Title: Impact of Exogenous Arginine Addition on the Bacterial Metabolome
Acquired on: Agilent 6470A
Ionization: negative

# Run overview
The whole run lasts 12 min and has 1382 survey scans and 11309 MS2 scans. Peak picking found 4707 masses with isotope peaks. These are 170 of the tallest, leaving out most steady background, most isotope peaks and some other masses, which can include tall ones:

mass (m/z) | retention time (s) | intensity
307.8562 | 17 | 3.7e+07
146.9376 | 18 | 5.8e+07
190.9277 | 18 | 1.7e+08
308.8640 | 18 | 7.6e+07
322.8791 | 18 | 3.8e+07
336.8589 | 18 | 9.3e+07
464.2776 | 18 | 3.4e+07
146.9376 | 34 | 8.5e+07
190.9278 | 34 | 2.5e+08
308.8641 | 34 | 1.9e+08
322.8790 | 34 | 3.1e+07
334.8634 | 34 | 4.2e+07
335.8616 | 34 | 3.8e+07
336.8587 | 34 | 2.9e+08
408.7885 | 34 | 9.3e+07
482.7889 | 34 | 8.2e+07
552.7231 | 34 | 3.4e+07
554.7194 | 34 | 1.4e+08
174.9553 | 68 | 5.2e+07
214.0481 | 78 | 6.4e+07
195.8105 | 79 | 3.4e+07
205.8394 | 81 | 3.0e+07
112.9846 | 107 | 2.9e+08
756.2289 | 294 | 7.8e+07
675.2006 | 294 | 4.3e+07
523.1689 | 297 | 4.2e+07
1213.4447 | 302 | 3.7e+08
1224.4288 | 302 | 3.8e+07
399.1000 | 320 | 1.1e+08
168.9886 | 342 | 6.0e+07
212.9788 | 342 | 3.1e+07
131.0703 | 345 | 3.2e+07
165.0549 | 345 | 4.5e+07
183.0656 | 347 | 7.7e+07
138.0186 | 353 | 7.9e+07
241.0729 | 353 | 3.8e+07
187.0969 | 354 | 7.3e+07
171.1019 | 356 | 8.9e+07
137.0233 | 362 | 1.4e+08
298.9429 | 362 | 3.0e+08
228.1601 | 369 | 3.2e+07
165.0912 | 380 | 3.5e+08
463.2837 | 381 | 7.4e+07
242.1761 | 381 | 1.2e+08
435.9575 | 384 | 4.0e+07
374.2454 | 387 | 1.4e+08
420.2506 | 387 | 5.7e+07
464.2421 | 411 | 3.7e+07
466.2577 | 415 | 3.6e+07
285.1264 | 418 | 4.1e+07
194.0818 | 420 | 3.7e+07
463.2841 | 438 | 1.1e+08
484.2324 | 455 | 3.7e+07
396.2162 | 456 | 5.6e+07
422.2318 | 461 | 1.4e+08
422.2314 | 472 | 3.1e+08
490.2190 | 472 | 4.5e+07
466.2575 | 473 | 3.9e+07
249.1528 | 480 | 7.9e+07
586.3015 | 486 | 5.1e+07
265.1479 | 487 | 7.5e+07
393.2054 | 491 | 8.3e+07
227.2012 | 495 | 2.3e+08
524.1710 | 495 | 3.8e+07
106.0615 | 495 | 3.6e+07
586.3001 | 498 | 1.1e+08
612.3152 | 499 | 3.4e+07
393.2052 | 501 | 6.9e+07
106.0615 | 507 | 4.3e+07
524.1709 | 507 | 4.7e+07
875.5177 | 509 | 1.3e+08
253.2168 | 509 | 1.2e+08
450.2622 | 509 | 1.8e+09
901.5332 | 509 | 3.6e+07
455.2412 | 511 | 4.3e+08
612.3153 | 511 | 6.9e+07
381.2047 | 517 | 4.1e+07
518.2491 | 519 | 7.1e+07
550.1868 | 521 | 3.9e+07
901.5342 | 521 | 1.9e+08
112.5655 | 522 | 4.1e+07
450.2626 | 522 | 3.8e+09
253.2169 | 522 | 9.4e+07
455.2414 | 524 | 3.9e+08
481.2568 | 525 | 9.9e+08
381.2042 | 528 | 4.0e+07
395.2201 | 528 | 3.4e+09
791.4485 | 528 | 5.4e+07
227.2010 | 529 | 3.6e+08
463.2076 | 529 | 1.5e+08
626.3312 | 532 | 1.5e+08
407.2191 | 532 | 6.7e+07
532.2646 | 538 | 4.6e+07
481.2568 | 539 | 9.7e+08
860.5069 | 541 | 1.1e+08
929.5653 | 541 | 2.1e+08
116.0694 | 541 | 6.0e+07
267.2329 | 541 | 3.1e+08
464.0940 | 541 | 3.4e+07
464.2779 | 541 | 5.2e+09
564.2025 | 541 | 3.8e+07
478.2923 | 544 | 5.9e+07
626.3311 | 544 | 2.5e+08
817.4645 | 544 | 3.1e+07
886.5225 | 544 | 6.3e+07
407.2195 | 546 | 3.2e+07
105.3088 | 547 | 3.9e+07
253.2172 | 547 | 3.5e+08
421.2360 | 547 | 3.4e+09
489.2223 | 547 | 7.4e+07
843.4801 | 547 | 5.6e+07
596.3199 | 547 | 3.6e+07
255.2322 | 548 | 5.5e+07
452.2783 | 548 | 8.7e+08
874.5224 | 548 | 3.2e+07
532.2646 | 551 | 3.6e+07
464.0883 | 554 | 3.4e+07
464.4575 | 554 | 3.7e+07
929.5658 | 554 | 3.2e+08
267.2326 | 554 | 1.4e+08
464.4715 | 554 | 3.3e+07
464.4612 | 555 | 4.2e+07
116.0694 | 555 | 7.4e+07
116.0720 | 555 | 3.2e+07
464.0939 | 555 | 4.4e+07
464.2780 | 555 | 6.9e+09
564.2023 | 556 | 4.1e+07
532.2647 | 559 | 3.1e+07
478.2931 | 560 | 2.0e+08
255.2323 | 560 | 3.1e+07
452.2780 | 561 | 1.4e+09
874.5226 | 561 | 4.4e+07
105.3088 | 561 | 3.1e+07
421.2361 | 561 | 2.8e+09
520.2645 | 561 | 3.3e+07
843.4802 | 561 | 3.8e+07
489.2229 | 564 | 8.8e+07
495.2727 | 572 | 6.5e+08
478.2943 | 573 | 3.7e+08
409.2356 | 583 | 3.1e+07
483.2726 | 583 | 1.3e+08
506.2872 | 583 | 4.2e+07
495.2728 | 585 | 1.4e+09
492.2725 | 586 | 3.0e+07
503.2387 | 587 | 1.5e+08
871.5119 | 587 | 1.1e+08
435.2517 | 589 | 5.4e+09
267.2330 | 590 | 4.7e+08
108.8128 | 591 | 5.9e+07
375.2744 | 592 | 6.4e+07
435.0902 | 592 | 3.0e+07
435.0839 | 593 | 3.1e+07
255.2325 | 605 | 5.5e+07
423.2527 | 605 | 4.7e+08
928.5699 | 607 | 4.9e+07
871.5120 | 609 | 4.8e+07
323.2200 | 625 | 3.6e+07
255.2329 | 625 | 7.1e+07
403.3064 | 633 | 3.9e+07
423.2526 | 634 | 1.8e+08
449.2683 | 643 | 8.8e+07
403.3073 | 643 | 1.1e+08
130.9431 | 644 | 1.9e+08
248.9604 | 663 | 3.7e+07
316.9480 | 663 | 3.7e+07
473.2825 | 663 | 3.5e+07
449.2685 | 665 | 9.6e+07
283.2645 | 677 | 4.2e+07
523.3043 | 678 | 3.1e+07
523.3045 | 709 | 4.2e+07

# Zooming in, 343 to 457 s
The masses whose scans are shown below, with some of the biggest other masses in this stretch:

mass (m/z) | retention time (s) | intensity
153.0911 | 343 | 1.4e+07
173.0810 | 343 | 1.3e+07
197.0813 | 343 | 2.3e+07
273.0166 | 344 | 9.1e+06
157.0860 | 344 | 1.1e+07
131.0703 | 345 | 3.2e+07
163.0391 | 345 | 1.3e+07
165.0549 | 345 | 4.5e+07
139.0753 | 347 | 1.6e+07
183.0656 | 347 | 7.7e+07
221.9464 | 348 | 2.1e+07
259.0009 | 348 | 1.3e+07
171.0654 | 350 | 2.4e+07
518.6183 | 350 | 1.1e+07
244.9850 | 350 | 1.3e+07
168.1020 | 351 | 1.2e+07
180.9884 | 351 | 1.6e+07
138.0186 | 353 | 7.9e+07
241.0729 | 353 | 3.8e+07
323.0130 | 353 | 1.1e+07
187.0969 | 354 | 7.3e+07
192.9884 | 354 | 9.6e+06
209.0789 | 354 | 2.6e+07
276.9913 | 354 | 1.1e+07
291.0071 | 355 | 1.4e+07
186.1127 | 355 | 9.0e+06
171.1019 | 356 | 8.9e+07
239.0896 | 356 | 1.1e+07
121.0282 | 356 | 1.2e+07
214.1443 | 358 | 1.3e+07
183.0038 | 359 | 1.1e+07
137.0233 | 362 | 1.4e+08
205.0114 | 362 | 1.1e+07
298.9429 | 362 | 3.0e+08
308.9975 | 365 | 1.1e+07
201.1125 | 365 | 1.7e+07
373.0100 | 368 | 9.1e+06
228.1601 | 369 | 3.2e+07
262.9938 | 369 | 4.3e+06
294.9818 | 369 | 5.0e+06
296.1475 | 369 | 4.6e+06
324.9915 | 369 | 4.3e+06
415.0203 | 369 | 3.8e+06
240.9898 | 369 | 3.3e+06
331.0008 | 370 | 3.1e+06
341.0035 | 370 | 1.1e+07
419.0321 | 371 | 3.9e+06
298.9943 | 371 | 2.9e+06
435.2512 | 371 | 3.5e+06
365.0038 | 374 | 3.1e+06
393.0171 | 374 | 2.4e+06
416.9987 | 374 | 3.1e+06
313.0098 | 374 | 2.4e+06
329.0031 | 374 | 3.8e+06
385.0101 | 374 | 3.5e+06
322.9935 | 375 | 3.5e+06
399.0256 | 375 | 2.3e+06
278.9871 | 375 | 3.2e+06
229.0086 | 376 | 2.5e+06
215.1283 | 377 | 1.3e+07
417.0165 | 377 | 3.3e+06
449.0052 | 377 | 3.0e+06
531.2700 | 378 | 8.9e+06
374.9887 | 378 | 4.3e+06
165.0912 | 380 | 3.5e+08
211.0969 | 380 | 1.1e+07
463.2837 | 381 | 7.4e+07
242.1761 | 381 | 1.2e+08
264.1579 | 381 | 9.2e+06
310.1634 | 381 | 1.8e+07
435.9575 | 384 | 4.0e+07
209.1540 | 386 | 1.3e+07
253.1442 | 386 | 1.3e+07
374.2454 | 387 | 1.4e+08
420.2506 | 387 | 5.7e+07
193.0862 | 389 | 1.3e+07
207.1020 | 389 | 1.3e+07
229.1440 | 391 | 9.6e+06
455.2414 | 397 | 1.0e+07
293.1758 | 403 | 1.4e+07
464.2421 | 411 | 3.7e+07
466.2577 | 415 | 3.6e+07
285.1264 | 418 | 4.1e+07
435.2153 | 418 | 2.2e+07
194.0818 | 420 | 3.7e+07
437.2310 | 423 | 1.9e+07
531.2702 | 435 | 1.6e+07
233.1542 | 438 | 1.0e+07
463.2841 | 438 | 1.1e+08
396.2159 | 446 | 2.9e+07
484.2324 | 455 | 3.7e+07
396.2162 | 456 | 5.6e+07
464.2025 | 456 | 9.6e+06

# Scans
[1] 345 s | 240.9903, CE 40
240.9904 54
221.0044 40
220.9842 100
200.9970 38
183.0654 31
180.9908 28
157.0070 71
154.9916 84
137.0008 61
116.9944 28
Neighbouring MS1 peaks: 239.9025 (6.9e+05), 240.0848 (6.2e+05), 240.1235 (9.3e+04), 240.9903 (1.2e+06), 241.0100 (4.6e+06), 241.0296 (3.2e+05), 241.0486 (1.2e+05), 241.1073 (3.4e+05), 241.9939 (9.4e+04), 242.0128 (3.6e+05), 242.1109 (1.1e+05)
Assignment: Tentative composition C8H2F5O3-. The spectrum may be mixed.
Annotated peaks: 116.9944 = C5F3- | 137.0008 = C5HF4- | 154.9916 = C5F5- (loss of C3H2O3) | 157.0070 = C5H2F5- (loss of C3O3) | 220.9842 = C8HF4O3- (loss of HF) | 240.9904 = C8H2F5O3- (precursor)

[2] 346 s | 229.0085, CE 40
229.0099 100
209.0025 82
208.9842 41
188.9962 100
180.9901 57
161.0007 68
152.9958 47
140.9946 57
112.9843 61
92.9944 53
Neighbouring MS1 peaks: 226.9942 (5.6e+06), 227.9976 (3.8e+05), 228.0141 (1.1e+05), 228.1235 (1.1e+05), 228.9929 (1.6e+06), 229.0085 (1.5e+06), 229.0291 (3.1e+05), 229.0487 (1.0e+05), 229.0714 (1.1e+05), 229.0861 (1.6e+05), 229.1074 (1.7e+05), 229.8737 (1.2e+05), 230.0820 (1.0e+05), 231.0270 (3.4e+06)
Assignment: Tentative composition C7H5N2O7-. Another ion of the same compound would help confirm this. The spectrum may be mixed.

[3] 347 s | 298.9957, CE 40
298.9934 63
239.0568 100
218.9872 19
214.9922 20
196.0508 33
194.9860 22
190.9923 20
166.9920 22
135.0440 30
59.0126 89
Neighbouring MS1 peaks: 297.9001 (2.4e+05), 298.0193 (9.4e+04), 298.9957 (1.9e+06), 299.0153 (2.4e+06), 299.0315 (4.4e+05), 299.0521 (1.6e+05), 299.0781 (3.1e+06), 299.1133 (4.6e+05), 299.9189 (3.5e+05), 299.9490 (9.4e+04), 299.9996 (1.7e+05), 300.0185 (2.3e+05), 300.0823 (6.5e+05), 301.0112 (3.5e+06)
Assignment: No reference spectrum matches. No formula scored well. The spectrum may be mixed.

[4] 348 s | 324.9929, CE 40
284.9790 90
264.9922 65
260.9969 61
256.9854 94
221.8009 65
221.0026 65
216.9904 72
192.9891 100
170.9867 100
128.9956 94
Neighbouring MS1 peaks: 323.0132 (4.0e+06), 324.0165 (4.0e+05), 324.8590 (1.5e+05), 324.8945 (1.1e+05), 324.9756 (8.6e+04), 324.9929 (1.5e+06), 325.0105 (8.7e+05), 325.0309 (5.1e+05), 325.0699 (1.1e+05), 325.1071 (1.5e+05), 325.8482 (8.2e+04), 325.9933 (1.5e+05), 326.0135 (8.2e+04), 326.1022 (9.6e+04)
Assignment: Tentative composition C7H5F7NaO5-. Another ion of the same compound would help confirm this. The spectrum may be mixed.
Annotated peaks: 256.9854 = C6H3F5NaO4- (loss of CH2F2O) | 260.9969 = C6H4F6NaO3- (loss of CHFO2)

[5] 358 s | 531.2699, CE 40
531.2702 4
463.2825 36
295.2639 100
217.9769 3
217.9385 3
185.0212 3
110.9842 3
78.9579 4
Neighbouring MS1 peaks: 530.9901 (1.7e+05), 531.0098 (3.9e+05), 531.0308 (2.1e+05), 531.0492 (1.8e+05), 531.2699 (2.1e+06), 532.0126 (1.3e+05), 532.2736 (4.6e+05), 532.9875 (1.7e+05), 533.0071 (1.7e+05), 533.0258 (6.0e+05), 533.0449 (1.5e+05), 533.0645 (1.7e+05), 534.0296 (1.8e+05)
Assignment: C24H45NaO9P-; most likely C23H45O7P as [M-H+HCOONa]-. No structure assigned. Another ion of the same compound would help confirm this.
Annotated peaks: 78.9579 = O3P- | 295.2639 = C19H35O2- | 463.2825 = C23H44O7P- (loss of CHNaO2) | 531.2702 = C24H45NaO9P- (precursor)

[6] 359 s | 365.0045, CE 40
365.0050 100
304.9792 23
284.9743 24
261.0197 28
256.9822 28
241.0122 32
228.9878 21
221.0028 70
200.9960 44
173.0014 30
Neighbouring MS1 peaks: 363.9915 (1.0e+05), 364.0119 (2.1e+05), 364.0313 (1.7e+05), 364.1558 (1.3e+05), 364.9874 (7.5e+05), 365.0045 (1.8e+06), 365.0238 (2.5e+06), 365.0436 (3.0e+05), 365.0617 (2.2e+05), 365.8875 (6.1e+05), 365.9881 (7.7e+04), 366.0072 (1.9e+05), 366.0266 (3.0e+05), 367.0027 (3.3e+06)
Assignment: Likely metal adduct ion. The spectrum may be mixed.

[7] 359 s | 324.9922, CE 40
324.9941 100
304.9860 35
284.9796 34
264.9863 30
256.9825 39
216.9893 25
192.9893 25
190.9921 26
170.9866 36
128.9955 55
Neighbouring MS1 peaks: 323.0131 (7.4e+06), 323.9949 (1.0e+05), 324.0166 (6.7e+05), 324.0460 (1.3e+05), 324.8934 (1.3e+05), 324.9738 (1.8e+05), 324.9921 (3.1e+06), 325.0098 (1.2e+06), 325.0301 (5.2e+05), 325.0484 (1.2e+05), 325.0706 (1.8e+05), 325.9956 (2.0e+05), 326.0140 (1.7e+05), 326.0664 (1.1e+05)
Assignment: Likely metal adduct ion. This scan alone may not settle the call.

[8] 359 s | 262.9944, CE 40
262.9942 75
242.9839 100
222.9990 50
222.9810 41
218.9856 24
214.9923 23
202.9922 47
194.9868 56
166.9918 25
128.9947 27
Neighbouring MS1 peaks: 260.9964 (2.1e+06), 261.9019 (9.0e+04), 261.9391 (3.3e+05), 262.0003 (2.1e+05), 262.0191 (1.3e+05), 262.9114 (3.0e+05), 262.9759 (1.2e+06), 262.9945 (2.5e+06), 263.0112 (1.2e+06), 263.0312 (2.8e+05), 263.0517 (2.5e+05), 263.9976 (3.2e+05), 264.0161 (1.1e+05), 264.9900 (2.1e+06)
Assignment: Tentative composition C8H2F7O2-. This scan alone may not settle the call. The spectrum may be mixed.
Annotated peaks: 202.9922 = C6HF6O- (loss of C2HFO) | 262.9942 = C8H2F7O2- (precursor)

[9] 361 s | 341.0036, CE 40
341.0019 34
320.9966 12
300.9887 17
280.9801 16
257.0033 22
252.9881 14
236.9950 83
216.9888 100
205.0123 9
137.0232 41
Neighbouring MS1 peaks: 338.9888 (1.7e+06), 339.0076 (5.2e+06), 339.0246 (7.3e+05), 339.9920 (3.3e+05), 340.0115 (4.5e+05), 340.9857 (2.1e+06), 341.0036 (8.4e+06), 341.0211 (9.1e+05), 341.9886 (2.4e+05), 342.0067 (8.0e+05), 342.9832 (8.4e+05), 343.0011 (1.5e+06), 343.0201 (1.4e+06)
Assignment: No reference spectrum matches. No formula scored well. Neutral losses: HF to 320.9966, C2H4O2 to 280.9801.

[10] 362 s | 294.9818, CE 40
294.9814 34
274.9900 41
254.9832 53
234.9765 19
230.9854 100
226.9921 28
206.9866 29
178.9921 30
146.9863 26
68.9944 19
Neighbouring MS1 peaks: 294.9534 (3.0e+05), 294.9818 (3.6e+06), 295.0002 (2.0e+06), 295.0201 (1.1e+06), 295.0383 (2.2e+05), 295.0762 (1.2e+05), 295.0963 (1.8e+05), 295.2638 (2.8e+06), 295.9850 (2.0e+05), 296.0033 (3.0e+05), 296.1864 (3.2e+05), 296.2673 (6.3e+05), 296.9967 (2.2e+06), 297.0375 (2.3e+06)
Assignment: Tentative composition C6H3F7NaO4-. Another ion of the same compound would help confirm this. The spectrum may be mixed.
Annotated peaks: 178.9921 = C4HF6O- | 230.9854 = C5H2F6NaO2- (loss of CHFO2) | 294.9814 = C6H3F7NaO4- (precursor)

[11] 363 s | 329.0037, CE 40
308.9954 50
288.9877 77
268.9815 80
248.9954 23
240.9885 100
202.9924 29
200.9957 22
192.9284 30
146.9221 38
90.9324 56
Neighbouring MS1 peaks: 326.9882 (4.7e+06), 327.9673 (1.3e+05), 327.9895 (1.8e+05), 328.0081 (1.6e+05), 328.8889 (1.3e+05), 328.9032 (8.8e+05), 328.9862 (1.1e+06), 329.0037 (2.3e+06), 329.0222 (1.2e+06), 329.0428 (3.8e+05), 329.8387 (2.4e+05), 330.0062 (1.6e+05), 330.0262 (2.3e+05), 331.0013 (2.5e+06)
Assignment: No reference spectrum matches. No formula scored well. Neutral losses: HF to 308.9954, C2H4O2 to 268.9815. The spectrum may be mixed.

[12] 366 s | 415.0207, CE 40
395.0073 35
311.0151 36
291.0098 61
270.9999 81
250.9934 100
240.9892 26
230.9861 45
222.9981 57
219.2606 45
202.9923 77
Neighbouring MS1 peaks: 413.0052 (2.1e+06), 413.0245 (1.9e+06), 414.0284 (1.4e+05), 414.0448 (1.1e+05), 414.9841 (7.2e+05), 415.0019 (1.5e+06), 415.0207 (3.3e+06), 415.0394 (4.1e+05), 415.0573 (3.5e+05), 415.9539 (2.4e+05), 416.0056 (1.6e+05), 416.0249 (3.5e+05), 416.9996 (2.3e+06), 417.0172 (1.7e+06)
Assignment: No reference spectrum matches. Ranked ion formulas (unconfirmed): C11H16N2O11PS-, score 0.13.

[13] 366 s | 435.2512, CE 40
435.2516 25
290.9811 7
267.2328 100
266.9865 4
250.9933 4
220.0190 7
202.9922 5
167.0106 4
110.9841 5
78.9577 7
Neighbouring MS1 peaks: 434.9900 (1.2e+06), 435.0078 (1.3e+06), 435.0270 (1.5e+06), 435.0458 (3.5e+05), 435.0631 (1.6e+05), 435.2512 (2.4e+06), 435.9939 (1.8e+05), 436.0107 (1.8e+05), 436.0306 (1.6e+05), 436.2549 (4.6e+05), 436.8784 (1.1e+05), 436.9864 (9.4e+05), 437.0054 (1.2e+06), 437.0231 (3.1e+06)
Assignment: C21H40O7P-; most likely C21H41O7P as [M-H]-. No structure assigned. Class: Glycerophospholipids.
Annotated peaks: 78.9577 = O3P- | 110.9841 = CH4O4P- | 167.0106 = C4H8O5P- | 267.2328 = C17H31O2- | 435.2516 = C21H40O7P- (precursor)
Structure candidates for C21H41O7P [M-H]-, most likely first: CCCCCCCC=CCCCCCCCC(=O)OCC(O)COP(=O)(O)OC (in silico), p=13% | other, p=87%

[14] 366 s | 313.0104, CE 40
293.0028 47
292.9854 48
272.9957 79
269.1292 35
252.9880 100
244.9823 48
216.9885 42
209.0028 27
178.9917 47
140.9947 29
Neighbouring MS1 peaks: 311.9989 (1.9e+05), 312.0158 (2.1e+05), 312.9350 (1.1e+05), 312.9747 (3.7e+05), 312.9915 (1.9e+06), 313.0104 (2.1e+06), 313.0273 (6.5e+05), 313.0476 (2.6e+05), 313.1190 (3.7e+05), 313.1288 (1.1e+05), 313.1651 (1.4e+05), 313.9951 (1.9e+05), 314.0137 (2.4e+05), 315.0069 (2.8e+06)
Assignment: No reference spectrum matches. No formula scored well. Neutral losses: HF to 293.0028, C2H4O2 to 252.9880. The spectrum may be mixed.

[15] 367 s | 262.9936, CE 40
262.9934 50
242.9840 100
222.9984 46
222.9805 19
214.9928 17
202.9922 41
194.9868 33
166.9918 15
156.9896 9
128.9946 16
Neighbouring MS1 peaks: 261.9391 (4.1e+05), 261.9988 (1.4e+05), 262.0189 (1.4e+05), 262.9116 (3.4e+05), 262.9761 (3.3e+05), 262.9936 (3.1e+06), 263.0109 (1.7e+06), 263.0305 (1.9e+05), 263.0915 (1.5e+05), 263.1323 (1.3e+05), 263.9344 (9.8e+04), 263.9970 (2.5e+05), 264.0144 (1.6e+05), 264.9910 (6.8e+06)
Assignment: Tentative composition C6H3F7NaO2-. Another ion of the same compound would help confirm this.
Annotated peaks: 194.9868 = C4HF6O2- (loss of C2H2FNa) | 202.9922 = C6HF6O- | 214.9928 = C4H2F7O2- (loss of C2HNa) | 222.9984 = C6H2F7O- (loss of HNaO) | 242.9840 = C6H2F6NaO2- (loss of HF) | 262.9934 = C6H3F7NaO2- (precursor)

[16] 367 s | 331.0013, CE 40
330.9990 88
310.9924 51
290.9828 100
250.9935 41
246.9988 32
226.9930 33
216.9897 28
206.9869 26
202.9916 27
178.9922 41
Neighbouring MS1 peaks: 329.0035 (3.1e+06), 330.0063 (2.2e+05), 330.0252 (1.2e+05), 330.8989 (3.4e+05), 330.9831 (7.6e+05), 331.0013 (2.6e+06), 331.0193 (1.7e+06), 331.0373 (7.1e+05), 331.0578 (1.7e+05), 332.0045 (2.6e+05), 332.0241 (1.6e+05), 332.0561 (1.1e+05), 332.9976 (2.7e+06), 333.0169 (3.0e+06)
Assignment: Likely metal adduct ion. The spectrum may be mixed.

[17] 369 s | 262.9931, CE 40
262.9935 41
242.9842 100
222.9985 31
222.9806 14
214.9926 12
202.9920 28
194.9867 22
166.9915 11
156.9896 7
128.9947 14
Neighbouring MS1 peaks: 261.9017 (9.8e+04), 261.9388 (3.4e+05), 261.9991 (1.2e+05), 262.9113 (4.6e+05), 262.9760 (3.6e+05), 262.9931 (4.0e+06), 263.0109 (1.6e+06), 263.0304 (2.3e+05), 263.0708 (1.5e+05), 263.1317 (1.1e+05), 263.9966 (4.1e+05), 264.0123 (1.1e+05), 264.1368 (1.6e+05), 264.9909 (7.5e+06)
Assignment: Tentative composition C6H3F7NaO2-. Another ion of the same compound would help confirm this.
Annotated peaks: 166.9915 = C6F5- | 194.9867 = C4HF6O2- (loss of C2H2FNa) | 214.9926 = C4H2F7O2- (loss of C2HNa) | 222.9985 = C6H2F7O- (loss of HNaO) | 242.9842 = C6H2F6NaO2- (loss of HF) | 262.9935 = C6H3F7NaO2- (precursor)

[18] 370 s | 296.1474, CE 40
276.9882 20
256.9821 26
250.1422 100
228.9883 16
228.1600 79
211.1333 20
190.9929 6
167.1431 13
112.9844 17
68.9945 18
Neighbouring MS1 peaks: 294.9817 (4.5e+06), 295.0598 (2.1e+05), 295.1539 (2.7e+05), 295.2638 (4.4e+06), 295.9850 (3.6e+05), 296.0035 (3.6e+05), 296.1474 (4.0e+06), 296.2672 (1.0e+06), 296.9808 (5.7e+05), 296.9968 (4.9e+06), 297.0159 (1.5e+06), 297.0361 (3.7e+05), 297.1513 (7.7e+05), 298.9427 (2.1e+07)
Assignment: Tentative composition C13H23NNaO5-. Another ion of the same compound would help confirm this.
Annotated peaks: 68.9945 = CH2NaO2- | 112.9844 = C2H2NaO4- | 167.1431 = C11H19O- | 211.1333 = C12H19O3- (loss of CH4NNaO2) | 228.1600 = C12H22NO3- (loss of CHNaO2) | 250.1422 = C12H21NNaO3- (loss of CH2O2)

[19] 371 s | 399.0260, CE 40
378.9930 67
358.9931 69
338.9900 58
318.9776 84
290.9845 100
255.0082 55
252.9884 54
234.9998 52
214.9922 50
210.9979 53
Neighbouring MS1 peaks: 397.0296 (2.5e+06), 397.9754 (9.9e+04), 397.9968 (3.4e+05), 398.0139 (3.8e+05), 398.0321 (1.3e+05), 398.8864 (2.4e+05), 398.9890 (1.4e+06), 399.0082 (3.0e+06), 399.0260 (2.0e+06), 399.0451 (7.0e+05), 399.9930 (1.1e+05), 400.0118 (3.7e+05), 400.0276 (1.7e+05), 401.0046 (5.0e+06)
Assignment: Likely metal adduct ion. The spectrum may be mixed.

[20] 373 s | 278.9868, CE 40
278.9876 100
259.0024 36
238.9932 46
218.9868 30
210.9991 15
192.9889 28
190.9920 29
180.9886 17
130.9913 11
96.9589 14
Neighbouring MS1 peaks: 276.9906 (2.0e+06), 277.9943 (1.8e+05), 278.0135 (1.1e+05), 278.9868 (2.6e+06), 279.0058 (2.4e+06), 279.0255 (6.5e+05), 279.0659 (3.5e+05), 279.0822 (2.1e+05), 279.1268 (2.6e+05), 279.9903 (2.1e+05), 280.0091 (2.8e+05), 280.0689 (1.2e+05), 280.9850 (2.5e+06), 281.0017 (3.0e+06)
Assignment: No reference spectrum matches. No formula scored well. The spectrum may be mixed.

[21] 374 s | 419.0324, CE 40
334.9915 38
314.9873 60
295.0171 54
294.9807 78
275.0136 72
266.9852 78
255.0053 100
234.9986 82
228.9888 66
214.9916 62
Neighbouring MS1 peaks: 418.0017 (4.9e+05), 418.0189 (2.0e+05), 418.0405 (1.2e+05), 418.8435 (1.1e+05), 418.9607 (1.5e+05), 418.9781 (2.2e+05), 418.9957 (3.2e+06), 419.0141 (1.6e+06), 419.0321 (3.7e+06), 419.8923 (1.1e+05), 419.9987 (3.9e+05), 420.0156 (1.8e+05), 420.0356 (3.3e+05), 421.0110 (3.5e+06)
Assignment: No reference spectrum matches. Ranked ion formulas (unconfirmed): C13H15N4O8S2-, score 0.35. The spectrum may be mixed.

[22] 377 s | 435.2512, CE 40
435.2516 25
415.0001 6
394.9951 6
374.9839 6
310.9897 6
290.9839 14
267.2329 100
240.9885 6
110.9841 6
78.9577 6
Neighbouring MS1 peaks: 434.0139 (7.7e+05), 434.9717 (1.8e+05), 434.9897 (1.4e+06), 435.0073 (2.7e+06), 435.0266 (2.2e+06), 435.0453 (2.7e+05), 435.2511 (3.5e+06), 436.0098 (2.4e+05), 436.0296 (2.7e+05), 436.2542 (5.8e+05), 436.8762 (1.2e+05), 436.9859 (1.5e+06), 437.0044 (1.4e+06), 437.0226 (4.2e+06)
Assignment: C21H40O7P-; most likely C21H41O7P as [M-H]-. No structure assigned. Class: Glycerophospholipids.
Annotated peaks: 78.9577 = O3P- | 110.9841 = CH4O4P- | 267.2329 = C17H31O2- | 435.2516 = C21H40O7P- (precursor)
Structure candidates for C21H41O7P [M-H]-, most likely first: CCCCCCCC=CCCCCCCCC(=O)OCC(O)COP(=O)(O)OC (in silico), p=13% | other, p=87%

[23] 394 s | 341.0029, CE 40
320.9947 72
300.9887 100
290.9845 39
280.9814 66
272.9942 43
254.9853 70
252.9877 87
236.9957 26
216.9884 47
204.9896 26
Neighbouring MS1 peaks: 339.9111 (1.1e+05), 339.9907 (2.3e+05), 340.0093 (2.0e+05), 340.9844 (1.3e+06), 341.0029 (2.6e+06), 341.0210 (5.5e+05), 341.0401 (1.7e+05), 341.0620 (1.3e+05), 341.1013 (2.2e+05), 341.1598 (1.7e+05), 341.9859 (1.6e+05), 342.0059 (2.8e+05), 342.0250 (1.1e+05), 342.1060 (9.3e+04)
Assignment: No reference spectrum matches. No formula scored well. Neutral losses: HF to 320.9947, C2H4O2 to 280.9814.

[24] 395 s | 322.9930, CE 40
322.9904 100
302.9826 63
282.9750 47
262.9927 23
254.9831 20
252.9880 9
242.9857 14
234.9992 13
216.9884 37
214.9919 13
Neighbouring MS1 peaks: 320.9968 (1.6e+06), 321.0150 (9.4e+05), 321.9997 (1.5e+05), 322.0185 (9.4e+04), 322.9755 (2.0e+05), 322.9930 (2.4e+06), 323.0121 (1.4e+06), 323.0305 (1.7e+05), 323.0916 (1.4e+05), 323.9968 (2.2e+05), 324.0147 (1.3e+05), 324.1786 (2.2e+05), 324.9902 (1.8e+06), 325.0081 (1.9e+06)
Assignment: Tentative composition C11H4F5N2O2S-.
Annotated peaks: 216.9884 = C7H3F2N2O2S- | 302.9826 = C11H3F4N2O2S- (loss of HF) | 322.9904 = C11H4F5N2O2S- (precursor)

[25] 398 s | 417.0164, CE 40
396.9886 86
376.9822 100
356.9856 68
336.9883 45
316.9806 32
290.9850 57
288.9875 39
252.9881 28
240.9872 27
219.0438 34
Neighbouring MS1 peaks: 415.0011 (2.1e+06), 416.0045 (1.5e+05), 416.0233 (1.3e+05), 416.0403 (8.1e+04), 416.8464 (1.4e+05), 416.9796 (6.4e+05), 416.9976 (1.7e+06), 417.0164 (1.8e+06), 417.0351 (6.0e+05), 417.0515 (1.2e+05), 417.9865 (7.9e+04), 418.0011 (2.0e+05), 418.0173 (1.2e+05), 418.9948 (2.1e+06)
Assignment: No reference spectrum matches. Ranked ion formulas (unconfirmed): C13H13N4O8S2-, score 0.27. The spectrum may be mixed.

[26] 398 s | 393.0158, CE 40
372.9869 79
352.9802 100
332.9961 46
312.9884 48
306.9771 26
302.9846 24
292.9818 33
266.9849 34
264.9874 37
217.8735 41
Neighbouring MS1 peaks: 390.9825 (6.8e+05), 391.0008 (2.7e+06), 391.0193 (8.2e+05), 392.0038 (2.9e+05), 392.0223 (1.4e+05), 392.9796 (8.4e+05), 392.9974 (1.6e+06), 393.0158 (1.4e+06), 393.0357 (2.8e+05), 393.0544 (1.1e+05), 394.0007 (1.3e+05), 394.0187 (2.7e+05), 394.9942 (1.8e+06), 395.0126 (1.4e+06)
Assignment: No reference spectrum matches. No formula scored well. Neutral losses: C2H4O2 to 332.9961. The spectrum may be mixed.

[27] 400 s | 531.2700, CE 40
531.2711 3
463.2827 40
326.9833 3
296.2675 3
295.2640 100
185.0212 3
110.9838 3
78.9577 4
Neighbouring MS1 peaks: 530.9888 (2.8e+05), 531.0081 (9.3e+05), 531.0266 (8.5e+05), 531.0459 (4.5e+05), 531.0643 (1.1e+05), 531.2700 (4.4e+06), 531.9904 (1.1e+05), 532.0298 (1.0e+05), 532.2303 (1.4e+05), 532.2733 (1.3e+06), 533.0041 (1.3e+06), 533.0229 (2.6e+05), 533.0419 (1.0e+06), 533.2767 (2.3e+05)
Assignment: Tentative composition C24H45NaO9P-. Another ion of the same compound would help confirm this.
Annotated peaks: 295.2640 = C19H35O2- | 463.2827 = C23H44O7P- (loss of CHNaO2) | 531.2711 = C24H45NaO9P- (precursor)

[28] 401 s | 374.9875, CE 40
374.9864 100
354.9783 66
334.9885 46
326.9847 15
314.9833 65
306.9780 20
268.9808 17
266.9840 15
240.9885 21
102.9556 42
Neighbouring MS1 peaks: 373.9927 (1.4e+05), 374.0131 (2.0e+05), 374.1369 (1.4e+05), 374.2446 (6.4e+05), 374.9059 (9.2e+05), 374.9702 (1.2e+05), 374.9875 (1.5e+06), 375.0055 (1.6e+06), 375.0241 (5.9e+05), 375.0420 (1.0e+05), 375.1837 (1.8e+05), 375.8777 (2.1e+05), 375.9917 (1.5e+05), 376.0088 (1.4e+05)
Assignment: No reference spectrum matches. No formula scored well. Neutral losses: HF to 354.9783. The spectrum may be mixed.

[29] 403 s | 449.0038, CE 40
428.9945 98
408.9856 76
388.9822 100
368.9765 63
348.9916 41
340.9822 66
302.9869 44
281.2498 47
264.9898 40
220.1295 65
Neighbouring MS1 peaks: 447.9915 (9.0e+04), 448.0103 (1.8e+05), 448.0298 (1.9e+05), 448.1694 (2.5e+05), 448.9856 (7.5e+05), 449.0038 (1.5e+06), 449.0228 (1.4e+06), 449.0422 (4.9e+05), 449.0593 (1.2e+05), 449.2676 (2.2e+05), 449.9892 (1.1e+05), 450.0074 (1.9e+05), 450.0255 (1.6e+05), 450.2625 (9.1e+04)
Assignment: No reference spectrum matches. No formula scored well. Neutral losses: HF to 428.9945, C2H4O2 to 388.9822. The spectrum may be mixed.

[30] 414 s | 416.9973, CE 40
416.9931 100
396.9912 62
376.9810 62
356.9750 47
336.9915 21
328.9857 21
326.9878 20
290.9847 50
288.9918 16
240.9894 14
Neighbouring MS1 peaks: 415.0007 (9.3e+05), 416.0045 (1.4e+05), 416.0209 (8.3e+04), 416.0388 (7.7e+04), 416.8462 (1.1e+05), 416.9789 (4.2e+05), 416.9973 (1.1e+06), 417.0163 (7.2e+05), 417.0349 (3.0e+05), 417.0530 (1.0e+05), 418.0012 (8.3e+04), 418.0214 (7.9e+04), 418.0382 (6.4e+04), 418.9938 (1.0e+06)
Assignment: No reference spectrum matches. No formula scored well. Neutral losses: HF to 396.9912, C2H4O2 to 356.9750. The spectrum may be mixed.

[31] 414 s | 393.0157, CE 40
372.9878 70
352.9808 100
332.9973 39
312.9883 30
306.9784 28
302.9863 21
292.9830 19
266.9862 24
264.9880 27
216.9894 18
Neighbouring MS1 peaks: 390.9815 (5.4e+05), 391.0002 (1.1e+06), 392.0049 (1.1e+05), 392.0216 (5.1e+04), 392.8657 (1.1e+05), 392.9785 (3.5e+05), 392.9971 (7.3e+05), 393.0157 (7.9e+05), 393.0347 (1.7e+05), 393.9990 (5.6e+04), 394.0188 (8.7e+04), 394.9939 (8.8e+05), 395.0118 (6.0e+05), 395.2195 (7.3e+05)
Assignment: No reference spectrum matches. Ranked ion formulas (unconfirmed): C16H11Cl2N4O4-, score 0.18. The spectrum may be mixed.

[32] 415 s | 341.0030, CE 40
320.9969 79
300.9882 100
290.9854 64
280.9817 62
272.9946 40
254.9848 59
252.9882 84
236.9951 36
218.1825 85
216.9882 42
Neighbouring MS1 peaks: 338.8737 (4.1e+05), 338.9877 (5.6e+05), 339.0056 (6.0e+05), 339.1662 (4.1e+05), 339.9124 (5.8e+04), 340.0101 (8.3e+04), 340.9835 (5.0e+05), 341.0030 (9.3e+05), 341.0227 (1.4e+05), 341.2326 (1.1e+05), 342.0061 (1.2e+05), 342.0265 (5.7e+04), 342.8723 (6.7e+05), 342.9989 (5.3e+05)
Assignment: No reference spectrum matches. No formula scored well. Neutral losses: HF to 320.9969, C2H4O2 to 280.9817.

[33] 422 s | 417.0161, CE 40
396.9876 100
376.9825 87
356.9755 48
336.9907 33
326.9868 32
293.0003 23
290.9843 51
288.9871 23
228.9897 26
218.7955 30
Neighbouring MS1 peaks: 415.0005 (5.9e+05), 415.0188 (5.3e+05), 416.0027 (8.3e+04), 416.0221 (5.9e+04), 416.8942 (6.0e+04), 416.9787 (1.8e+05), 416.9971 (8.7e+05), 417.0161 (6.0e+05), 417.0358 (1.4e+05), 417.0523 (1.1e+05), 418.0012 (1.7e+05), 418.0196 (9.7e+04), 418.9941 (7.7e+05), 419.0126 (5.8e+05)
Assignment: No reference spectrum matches. Ranked ion formulas (unconfirmed): C13H13N4O8S2-, score 0.19. The spectrum may be mixed.

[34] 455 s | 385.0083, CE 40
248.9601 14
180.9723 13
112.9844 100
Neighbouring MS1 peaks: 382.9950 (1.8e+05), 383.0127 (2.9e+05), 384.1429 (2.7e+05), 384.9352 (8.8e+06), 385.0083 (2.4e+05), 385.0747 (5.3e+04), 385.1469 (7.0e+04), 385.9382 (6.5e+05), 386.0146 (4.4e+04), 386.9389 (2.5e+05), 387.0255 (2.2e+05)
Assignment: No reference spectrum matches. Ranked ion formulas (unconfirmed): C15H14ClN2O4S2-, score 0.30. The spectrum may be mixed.

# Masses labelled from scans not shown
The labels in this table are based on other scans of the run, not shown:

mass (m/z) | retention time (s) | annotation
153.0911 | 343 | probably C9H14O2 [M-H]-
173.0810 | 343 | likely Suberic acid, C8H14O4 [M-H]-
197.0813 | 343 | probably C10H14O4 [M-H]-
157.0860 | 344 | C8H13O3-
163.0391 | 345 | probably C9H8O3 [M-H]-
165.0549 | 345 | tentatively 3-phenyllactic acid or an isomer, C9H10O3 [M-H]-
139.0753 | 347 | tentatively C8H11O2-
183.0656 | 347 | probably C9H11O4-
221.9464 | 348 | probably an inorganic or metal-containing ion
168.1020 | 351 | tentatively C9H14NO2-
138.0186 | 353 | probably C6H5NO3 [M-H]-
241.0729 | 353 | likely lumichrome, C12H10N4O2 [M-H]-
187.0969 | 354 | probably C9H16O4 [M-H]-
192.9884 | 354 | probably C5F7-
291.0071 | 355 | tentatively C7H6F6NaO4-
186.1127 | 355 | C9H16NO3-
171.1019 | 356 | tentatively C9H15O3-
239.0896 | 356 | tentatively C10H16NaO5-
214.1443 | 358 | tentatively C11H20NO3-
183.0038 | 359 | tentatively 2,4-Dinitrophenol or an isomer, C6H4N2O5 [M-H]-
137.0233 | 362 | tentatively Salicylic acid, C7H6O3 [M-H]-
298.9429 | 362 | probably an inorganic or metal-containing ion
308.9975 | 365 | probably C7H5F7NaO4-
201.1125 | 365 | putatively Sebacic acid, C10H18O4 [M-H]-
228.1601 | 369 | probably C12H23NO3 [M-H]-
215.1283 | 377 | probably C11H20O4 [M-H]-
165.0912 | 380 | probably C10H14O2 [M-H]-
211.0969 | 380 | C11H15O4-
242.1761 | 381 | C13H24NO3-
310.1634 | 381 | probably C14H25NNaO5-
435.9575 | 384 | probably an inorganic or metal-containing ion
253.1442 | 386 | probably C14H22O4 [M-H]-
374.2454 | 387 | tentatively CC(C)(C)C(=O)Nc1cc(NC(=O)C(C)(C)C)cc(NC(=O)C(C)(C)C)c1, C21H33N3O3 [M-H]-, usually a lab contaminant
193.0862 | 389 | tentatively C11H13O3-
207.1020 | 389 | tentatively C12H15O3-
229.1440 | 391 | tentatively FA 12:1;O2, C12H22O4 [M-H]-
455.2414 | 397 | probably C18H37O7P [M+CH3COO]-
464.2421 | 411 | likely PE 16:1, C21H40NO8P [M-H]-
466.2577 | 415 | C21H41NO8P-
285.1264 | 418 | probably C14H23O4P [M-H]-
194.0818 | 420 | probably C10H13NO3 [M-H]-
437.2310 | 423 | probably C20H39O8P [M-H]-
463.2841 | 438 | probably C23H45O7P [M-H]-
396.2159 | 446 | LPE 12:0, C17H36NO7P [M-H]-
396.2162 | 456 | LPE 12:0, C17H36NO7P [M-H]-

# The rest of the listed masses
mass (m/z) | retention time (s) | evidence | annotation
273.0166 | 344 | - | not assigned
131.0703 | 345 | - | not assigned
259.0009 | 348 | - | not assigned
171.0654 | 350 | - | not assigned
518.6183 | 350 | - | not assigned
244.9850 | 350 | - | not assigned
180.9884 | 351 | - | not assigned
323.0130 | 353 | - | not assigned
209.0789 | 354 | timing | probably [M+Na-2H]- of the molecule that gives 187.0969 (C9H16O4)
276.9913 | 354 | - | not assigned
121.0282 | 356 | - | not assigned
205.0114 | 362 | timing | probably [M-H+HCOONa]- of the molecule that gives 137.0233 (tentatively Salicylic acid)
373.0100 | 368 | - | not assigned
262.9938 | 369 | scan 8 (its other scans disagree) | tentatively C8H2F7O2- (the spectrum may be mixed)
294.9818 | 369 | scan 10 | tentatively C6H3F7NaO4- (the spectrum may be mixed)
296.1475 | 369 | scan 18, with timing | probably [M-H+HCOONa]- of the molecule that gives 228.1601 (C12H23NO3)
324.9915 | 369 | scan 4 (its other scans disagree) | tentatively C7H5F7NaO5- (the spectrum may be mixed)
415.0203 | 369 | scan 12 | not assigned
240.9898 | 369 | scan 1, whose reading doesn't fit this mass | not assigned
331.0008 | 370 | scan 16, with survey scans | probably an isotope peak of 329.0031
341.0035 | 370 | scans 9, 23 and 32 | not assigned
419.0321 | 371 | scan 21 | not assigned
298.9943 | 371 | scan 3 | not assigned
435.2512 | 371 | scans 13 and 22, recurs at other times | probably C21H41O7P [M-H]- (perhaps background, or a peak's tail)
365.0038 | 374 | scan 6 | probably a metal adduct ion
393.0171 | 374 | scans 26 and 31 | not assigned
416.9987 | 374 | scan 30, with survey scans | probably an isotope peak of 415.0011
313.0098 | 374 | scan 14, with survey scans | probably an isotope peak of 311.0122
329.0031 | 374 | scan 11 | not assigned
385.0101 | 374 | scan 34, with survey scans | probably an isotope peak of 383.0139
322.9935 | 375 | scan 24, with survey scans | probably an isotope peak of 320.9973, and not the ion that its scan alone suggests
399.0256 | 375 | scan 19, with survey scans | probably an isotope peak of 397.0295
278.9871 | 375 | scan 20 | not assigned
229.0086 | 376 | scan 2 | tentatively C7H5N2O7- (the spectrum may be mixed)
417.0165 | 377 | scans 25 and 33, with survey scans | probably an isotope peak of 415.0203
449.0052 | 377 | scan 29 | not assigned
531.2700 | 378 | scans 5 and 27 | probably C23H45O7P [M-H+HCOONa]-
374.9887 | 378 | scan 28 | not assigned
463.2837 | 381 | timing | probably [M-H]- of the molecule that gives 531.2700 (C23H45O7P)
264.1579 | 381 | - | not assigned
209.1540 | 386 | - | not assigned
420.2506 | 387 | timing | probably [M+HCOO]- of the molecule that gives 374.2454 (C21H33N3O3), usually a lab contaminant
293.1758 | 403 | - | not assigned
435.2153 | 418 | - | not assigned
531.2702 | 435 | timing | probably [M-H+HCOONa]- of the molecule that gives 463.2841 (C23H45O7P)
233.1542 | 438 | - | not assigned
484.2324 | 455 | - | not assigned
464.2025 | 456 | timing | probably [M-H+HCOONa]- of the molecule that gives 396.2162 (LPE 12:0)

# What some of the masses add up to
- At 354 s, 2 masses probably come from one molecule, C9H16O4: 187.0969 [M-H]- and 209.0789 [M+Na-2H]-.
- At 362 s, 2 masses probably come from one molecule, tentatively Salicylic acid (C7H6O3): 137.0233 [M-H]- and 205.0114 [M-H+HCOONa]-.
- At 369 s, 2 masses probably come from one molecule, C12H23NO3: 228.1601 [M-H]- and 296.1475 [M-H+HCOONa]-.
- At 378 s, 2 masses probably come from one molecule, C23H45O7P: 531.2700 [M-H+HCOONa]- and 463.2837 [M-H]-.
- At 387 s, 2 masses probably come from one molecule, tentatively CC(C)(C)C(=O)Nc1cc(NC(=O)C(C)(C)C)cc(NC(=O)C(C)(C)C)c1 (C21H33N3O3), usually a lab contaminant: 374.2454 [M-H]- and 420.2506 [M+HCOO]-.
- At 438 s, 2 masses probably come from one molecule, C23H45O7P: 463.2841 [M-H]- and 531.2702 [M-H+HCOONa]-.
- At 456 s, 2 masses probably come from one molecule, LPE 12:0 (C17H36NO7P): 396.2162 [M-H]- and 464.2025 [M-H+HCOONa]-.